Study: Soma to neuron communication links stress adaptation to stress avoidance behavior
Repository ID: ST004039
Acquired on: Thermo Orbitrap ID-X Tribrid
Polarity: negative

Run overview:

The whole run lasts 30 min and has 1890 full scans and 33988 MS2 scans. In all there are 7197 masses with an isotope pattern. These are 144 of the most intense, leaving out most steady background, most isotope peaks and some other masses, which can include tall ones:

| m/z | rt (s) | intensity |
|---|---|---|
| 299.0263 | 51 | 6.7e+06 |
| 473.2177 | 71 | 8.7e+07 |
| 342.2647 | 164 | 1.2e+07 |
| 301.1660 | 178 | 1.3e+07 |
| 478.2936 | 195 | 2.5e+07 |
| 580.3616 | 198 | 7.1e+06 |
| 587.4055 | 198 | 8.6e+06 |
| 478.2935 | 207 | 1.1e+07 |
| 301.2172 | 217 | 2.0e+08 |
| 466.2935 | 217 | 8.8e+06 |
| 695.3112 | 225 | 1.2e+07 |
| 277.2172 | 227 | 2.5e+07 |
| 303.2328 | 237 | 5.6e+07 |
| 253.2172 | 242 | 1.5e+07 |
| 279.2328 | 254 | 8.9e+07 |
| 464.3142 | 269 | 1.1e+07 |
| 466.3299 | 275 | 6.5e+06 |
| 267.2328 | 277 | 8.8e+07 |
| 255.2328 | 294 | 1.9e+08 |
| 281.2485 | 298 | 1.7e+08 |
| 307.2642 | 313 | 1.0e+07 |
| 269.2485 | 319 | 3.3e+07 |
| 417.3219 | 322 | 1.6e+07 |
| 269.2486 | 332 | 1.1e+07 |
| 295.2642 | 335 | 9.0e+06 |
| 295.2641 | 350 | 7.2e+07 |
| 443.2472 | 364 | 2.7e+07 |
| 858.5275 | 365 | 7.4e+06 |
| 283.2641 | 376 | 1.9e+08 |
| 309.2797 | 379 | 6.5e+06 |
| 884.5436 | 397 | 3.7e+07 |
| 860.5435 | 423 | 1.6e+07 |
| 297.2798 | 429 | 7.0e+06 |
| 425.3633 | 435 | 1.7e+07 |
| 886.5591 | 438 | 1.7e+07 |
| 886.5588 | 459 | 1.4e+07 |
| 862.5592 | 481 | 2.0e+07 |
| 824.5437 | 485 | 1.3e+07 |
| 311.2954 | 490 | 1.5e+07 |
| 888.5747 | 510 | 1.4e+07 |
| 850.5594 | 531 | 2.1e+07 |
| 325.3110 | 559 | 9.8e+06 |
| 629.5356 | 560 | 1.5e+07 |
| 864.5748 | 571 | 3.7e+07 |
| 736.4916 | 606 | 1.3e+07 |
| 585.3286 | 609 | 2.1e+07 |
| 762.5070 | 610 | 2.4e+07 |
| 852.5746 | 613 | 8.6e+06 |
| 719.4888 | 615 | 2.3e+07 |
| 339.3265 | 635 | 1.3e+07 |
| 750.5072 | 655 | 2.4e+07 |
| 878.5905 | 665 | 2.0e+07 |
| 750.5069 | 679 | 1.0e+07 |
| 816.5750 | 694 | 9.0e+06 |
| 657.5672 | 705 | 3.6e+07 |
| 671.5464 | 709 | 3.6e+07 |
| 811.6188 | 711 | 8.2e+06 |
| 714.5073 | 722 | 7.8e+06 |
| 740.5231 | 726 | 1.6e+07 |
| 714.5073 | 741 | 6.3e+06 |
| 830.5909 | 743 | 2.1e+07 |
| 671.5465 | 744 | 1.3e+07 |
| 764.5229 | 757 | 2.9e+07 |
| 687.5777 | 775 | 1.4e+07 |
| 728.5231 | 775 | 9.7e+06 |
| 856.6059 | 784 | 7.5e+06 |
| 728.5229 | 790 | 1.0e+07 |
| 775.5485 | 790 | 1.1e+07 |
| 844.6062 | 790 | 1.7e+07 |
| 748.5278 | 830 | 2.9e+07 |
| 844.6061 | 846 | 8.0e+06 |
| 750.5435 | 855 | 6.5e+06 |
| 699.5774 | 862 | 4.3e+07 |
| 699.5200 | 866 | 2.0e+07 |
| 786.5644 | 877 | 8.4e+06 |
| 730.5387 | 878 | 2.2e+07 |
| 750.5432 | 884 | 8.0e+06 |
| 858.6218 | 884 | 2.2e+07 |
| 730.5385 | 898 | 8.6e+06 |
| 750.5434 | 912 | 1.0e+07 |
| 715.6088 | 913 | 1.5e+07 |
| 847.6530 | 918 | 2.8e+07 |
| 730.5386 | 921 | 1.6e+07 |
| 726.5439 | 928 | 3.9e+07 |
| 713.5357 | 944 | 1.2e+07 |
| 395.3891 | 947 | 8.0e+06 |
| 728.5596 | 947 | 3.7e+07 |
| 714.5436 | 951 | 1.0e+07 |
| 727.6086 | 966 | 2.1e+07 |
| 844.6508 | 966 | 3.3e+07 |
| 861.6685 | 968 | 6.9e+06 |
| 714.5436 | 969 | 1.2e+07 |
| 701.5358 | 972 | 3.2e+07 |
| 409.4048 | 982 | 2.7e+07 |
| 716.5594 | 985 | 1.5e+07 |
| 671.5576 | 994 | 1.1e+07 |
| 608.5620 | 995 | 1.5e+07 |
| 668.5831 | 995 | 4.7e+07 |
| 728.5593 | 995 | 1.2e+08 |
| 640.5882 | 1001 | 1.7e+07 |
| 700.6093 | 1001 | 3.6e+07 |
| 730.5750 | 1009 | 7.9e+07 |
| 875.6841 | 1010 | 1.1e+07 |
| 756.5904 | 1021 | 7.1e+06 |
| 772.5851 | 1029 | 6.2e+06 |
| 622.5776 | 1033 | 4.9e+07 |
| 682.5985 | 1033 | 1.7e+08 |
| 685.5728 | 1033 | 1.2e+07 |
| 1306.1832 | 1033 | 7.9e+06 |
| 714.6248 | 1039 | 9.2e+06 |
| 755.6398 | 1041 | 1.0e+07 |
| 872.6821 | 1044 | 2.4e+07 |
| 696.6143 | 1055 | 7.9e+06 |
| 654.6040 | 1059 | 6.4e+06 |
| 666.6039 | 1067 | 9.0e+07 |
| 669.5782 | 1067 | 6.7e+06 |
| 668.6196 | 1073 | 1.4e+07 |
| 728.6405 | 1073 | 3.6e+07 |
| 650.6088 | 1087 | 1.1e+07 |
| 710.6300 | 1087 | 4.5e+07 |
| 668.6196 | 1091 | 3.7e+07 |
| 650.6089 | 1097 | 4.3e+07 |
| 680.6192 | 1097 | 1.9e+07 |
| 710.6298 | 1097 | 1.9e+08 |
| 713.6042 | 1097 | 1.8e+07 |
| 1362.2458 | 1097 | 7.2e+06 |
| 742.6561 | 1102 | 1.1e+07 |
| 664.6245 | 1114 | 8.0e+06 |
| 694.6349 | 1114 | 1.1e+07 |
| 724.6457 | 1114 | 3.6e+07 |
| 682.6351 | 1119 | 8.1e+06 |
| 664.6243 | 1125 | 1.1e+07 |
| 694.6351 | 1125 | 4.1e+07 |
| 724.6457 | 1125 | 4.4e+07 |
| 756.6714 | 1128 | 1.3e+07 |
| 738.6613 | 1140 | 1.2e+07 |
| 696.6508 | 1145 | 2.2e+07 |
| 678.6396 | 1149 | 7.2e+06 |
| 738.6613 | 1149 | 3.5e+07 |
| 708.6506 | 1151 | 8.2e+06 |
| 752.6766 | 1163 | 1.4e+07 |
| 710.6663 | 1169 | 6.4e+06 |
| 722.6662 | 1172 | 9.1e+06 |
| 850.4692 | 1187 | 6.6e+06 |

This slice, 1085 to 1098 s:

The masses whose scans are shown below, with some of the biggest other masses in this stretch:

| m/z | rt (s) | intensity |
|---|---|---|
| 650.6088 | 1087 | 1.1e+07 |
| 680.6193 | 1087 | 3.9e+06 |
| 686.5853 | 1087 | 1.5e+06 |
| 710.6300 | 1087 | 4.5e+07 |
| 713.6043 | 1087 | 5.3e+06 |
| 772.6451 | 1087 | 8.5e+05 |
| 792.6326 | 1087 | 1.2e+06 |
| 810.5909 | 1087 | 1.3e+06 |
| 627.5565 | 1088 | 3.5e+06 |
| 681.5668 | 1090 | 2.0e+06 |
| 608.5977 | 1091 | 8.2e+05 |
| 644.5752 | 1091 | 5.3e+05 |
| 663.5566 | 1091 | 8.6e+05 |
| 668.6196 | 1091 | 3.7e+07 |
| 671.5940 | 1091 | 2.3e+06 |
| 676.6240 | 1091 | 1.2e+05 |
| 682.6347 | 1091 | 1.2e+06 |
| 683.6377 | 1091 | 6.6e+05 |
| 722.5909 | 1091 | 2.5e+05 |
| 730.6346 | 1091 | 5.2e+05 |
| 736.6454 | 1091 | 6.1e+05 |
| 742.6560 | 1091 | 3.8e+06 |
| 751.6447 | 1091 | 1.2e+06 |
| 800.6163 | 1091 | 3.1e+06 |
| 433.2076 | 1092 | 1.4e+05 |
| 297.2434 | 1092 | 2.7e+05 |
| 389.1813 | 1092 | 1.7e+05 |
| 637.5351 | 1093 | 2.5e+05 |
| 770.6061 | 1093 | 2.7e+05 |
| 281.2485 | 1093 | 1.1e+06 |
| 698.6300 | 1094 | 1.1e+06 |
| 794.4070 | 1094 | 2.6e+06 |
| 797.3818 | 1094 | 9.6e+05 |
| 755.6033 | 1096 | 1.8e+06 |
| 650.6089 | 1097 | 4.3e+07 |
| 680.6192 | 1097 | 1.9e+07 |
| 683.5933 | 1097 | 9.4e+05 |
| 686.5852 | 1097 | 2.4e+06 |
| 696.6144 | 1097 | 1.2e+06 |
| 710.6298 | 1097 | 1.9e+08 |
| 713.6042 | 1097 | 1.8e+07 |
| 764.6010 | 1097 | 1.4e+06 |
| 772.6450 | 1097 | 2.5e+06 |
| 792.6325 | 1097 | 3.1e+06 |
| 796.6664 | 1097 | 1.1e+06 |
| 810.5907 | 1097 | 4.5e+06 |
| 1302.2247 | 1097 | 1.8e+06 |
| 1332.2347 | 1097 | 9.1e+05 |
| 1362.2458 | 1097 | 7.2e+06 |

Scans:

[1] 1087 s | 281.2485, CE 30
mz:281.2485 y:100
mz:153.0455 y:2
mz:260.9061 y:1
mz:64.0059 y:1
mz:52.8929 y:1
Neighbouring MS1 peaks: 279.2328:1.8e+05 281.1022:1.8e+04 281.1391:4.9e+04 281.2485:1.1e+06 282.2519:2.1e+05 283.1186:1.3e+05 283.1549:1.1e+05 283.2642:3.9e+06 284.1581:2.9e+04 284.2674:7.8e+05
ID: Composition C18H33O2-; not identified further. May be an in-source fragment.

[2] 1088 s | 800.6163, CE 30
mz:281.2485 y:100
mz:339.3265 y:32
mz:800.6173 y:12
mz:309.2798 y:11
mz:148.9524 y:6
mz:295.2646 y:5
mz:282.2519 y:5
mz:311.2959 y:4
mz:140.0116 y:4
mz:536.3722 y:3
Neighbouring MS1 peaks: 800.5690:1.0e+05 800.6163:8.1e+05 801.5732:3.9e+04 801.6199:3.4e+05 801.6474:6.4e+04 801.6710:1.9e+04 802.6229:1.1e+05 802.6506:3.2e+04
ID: Lipid: PE 18:1_22:0 (C45H88NO8P, [M-H]-).
Peak formulas, by exact mass:
- 140.0116 = C2H7NO4P-
- 281.2485 = C18H33O2-
- 295.2646 = C19H35O2-
- 309.2798 = C20H37O2-
- 311.2959 = C20H39O2-
- 339.3265 = C22H43O2-
- 800.6173 = C45H87NO8P- precursor

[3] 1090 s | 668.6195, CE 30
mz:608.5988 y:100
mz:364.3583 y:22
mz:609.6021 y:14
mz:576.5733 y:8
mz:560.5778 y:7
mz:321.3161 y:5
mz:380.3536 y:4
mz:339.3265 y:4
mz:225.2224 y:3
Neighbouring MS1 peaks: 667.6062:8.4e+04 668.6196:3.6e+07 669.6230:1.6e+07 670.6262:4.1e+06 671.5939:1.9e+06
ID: Composition C41H82NO5-; not identified further. Likely class: Sphingolipids.
Peak formulas, by exact mass:
- 321.3161 = C22H41O-
- 364.3583 = C24H46NO-
- 560.5778 = C38H74NO-
- 576.5733 = C38H74NO2-
- 608.5988 = C39H78NO3-

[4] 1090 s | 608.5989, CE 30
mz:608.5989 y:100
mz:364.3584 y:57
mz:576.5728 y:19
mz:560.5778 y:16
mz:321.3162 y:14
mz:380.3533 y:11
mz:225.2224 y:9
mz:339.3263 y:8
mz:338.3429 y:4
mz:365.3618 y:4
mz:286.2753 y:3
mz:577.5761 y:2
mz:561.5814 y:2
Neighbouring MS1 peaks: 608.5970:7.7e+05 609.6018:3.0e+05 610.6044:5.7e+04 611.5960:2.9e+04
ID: Comes out with scan 3, and together they fit one molecule, C39H79NO3, as [M+CH3COO]- there and [M-H]- here. So this ion is probably C39H78NO3-.
Peak formulas, by exact mass:
- 225.2224 = C15H29O-
- 286.2753 = C17H36NO2-
- 321.3162 = C22H41O-
- 338.3429 = C22H44NO-
- 339.3263 = C22H43O2-
- 364.3584 = C24H46NO-
- 380.3533 = C24H46NO2-
- 560.5778 = C38H74NO-
- 576.5728 = C38H74NO2-
- 608.5989 = C39H78NO3- precursor

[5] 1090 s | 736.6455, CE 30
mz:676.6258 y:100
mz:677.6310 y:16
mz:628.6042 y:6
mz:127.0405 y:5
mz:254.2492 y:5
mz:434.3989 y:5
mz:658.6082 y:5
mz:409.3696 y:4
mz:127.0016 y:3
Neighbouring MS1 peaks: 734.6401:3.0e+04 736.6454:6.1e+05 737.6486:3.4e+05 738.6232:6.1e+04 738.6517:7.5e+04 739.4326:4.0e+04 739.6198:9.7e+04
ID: Ion C45H86NO6-, likely [M+CH3COO]- of C43H83NO4; structure open.
Peak formulas, by exact mass:
- 127.0405 = C6H7O3-
- 254.2492 = C16H32NO-
- 409.3696 = C26H49O3-
- 628.6042 = C42H78NO2-
- 676.6258 = C43H82NO4-

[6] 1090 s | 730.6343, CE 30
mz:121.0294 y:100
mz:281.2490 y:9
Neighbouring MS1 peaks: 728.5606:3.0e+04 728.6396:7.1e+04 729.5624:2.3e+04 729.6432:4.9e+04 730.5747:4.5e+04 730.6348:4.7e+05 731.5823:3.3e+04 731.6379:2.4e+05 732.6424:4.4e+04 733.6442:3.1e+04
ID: Tentatively the lipid Cer 41:0;O4 (C41H83NO5, [M+CH3COO]-). What was isolated is the M+2 isotope of that ion.

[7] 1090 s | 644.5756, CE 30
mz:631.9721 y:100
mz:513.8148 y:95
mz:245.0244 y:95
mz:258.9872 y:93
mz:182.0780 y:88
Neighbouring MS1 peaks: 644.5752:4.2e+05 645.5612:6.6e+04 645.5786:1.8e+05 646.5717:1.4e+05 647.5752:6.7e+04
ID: Comes out with scan 3, and the two masses fit one molecule, C39H79NO3, as [M+CH3COO]- there and [M+Cl]- here. Without that clue: Likely inorganic or metal-containing ion.

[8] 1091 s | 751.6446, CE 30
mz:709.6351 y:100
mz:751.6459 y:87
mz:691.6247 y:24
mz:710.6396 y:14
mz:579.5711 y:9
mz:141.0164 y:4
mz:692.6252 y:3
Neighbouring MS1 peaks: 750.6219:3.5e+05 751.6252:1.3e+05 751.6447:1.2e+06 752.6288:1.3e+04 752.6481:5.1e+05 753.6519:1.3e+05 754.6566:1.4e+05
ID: Composition C46H87O7-; not identified further.
Peak formulas, by exact mass:
- 579.5711 = C38H75O3-
- 691.6247 = C44H83O5-
- 709.6351 = C44H85O6-
- 751.6459 = C46H87O7- precursor

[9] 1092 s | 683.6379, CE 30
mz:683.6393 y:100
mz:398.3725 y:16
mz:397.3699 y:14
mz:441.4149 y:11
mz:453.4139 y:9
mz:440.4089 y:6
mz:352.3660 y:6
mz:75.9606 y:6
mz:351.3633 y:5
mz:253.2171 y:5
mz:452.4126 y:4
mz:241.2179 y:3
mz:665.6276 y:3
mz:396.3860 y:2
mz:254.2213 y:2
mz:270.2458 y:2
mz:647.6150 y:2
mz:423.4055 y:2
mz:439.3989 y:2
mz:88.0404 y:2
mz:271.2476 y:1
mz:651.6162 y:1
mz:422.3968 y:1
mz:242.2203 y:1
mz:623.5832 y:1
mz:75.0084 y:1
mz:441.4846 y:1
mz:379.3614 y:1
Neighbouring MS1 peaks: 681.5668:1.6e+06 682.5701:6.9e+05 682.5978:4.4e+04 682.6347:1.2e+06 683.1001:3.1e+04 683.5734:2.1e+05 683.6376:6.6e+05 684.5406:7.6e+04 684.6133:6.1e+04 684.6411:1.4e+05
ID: Composition C42H84NO5-; not identified further. What was isolated is the M+1 isotope of that ion.

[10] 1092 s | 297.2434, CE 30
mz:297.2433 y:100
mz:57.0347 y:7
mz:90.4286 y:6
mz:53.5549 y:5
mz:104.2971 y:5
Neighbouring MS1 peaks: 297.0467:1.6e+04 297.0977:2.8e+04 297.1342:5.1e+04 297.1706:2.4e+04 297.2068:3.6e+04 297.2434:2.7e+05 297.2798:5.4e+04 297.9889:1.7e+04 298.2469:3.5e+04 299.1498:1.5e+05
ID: Ion formula probably C18H33O3-. A better scan would help confirm this.

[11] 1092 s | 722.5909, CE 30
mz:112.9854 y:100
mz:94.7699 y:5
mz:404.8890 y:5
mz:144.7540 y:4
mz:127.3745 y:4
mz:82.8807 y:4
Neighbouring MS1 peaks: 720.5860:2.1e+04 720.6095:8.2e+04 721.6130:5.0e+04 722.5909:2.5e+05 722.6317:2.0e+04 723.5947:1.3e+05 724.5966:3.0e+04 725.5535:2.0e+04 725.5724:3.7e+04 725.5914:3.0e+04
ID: Comes out with scan 3, and together they fit one molecule, C39H79NO3, as [M+CH3COO]- there and [M+CF3COO]- here. Probably Cer 39:0;O2, C39H79NO3, as [M+CF3COO]-. This ion alone may not settle the call.
Peak formulas, by exact mass:
- 112.9854 = C2F3O2-

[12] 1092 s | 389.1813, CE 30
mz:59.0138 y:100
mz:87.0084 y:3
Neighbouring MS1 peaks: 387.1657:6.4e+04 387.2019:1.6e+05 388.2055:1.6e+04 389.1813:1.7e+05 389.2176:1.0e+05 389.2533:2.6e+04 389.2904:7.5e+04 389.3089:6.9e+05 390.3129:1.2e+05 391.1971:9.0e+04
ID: Ion formula probably C18H29O9-. The spectrum may be mixed.
Peak formulas, by exact mass:
- 59.0138 = C2H3O2-

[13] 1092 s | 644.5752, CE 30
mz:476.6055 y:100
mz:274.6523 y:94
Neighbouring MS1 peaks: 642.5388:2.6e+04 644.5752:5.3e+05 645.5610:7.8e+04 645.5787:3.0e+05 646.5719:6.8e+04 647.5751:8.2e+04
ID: Elutes with scan 11, and together they fit one molecule, C39H79NO3, as [M+CF3COO]- there and [M+Cl]- here. That would make the ion C39H79ClNO3-.

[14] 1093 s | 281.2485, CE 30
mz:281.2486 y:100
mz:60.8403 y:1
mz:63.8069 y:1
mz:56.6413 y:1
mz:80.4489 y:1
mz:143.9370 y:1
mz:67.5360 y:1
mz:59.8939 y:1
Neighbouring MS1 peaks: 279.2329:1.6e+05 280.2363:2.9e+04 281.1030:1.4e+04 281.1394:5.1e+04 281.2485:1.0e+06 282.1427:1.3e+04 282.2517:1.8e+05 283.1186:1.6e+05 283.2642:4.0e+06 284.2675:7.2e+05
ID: Ion formula probably C18H33O2-. A better scan would help confirm this.

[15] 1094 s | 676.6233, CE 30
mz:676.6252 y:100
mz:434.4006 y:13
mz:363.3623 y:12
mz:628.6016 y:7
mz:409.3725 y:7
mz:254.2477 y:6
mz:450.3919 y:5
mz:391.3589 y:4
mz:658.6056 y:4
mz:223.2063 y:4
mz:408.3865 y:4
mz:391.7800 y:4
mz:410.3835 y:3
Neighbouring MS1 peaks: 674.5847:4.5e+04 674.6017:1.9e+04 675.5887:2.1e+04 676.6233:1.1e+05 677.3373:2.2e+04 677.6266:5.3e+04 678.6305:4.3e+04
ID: Elutes with scan 5, and the two masses fit one molecule, C43H83NO4, as [M+CH3COO]- there and [M-H]- here. That would make the ion C43H82NO4-.

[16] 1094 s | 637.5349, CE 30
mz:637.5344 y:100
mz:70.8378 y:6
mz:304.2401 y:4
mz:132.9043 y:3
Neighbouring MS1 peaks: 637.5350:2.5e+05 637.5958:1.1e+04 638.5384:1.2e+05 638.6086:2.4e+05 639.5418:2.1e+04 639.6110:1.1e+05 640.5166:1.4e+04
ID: Ion formula probably C46H69O-. A better scan would help confirm this.

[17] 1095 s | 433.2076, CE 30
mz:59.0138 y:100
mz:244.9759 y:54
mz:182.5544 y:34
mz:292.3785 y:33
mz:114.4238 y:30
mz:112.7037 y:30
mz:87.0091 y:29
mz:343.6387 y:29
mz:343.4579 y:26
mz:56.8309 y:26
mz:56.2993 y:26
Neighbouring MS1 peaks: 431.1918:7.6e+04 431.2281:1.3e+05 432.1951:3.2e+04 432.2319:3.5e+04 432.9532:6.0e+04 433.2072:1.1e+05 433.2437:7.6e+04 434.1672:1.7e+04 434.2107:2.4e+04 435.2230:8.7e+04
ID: Ion formula probably C20H33O10-. A better scan would help confirm this. Much of the strong signal is not assigned to this ion. The spectrum may be mixed.

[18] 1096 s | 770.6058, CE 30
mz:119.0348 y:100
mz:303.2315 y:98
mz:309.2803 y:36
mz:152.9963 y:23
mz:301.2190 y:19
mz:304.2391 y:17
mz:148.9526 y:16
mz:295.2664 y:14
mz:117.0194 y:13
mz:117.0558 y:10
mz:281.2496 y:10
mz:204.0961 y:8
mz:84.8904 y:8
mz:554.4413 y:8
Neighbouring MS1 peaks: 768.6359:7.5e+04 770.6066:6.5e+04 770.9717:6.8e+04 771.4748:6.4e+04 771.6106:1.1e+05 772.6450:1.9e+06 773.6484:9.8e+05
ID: Unassigned. The spectrum may be mixed.

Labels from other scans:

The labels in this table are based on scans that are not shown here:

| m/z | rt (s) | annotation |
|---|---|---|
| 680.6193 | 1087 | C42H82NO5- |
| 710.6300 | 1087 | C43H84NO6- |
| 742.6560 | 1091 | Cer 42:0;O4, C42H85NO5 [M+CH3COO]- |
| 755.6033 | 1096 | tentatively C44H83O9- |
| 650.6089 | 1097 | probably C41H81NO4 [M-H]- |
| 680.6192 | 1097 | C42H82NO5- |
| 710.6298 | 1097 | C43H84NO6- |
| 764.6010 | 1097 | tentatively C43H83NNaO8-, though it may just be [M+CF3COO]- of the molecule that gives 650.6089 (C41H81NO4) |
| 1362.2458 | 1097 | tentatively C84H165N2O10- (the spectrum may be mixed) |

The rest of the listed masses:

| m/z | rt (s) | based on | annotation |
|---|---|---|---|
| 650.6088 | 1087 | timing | probably [M-H]- of the molecule that gives 710.6300 (C41H81NO4) |
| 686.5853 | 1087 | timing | probably [M+Cl]- of the molecule that gives 710.6300 (C41H81NO4) |
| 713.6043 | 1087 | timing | probably [M+NO3]- of the molecule that gives 710.6300 (C41H81NO4) |
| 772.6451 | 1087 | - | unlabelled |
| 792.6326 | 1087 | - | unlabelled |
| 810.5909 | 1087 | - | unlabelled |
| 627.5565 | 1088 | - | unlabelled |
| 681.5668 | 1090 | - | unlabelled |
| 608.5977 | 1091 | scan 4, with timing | probably [M-H]- of the molecule that gives 722.5909 (likely Cer 39:0;O2) |
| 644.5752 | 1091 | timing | probably [M+Cl]- of the molecule that gives 722.5909 (likely Cer 39:0;O2) |
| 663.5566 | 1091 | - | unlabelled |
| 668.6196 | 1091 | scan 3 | C41H82NO5- |
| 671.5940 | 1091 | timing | probably [M+NO3]- of the molecule that gives 722.5909 (likely Cer 39:0;O2) |
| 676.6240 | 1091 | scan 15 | probably C43H83NO4 [M-H]- |
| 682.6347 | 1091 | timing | probably [M-H]- of the molecule that gives 742.6560 (Cer 42:0;O4) |
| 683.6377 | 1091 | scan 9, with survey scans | probably an isotope peak of 682.6347 |
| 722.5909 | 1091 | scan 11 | likely Cer 39:0;O2, C39H79NO3 [M+CF3COO]- |
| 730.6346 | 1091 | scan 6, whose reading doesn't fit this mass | unlabelled |
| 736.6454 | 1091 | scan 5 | probably C43H83NO4 [M+CH3COO]- |
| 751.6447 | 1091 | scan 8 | C46H87O7- |
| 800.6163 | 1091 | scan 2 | PE 18:1_22:0, C45H88NO8P [M-H]- |
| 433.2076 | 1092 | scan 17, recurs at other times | tentatively C20H33O10- (the spectrum may be mixed) (perhaps background, or a peak's tail) |
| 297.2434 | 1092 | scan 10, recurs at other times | tentatively C18H33O3- (perhaps background, or a peak's tail) |
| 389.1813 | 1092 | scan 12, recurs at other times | tentatively C18H29O9- (the spectrum may be mixed) (perhaps background, or a peak's tail) |
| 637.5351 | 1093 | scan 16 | tentatively C46H69O- |
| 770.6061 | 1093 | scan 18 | unlabelled |
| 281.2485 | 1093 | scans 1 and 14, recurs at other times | probably C18H33O2- (perhaps background, or a peak's tail) |
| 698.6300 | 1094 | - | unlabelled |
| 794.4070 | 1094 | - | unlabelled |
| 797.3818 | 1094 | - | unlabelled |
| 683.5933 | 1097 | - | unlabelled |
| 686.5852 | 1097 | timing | probably [M+Cl]- of the molecule that gives 650.6089 (C41H81NO4) |
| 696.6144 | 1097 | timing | probably [M+HCOO]- of the molecule that gives 650.6089 (C41H81NO4) |
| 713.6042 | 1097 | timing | probably [M+NO3]- of the molecule that gives 650.6089 (C41H81NO4) |
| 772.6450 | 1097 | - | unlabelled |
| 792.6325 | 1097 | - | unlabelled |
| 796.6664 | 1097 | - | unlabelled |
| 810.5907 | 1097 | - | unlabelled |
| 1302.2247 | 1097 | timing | probably [2M-H]- of the molecule that gives 650.6089 (C41H81NO4) |
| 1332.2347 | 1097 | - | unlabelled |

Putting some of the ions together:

- At 1087 s, 4 masses probably come from one molecule, C41H81NO4: 710.6300 [M+CH3COO]-, 650.6088 [M-H]-, 686.5853 [M+Cl]- and 713.6043 [M+NO3]-.
- At 1091 s, 4 masses probably come from one molecule, likely Cer 39:0;O2 (C39H79NO3): 722.5909 [M+CF3COO]-, 608.5977 [M-H]-, 644.5752 [M+Cl]- and 671.5940 [M+NO3]-.
- At 1091 s, 2 masses probably come from one molecule, Cer 42:0;O4 (C42H85NO5): 742.6560 [M+CH3COO]- and 682.6347 [M-H]-.
- At 1097 s, 5 masses probably come from one molecule, C41H81NO4: 650.6089 [M-H]-, 696.6144 [M+HCOO]-, 686.5852 [M+Cl]-, 713.6042 [M+NO3]- and 1302.2247 [2M-H]-.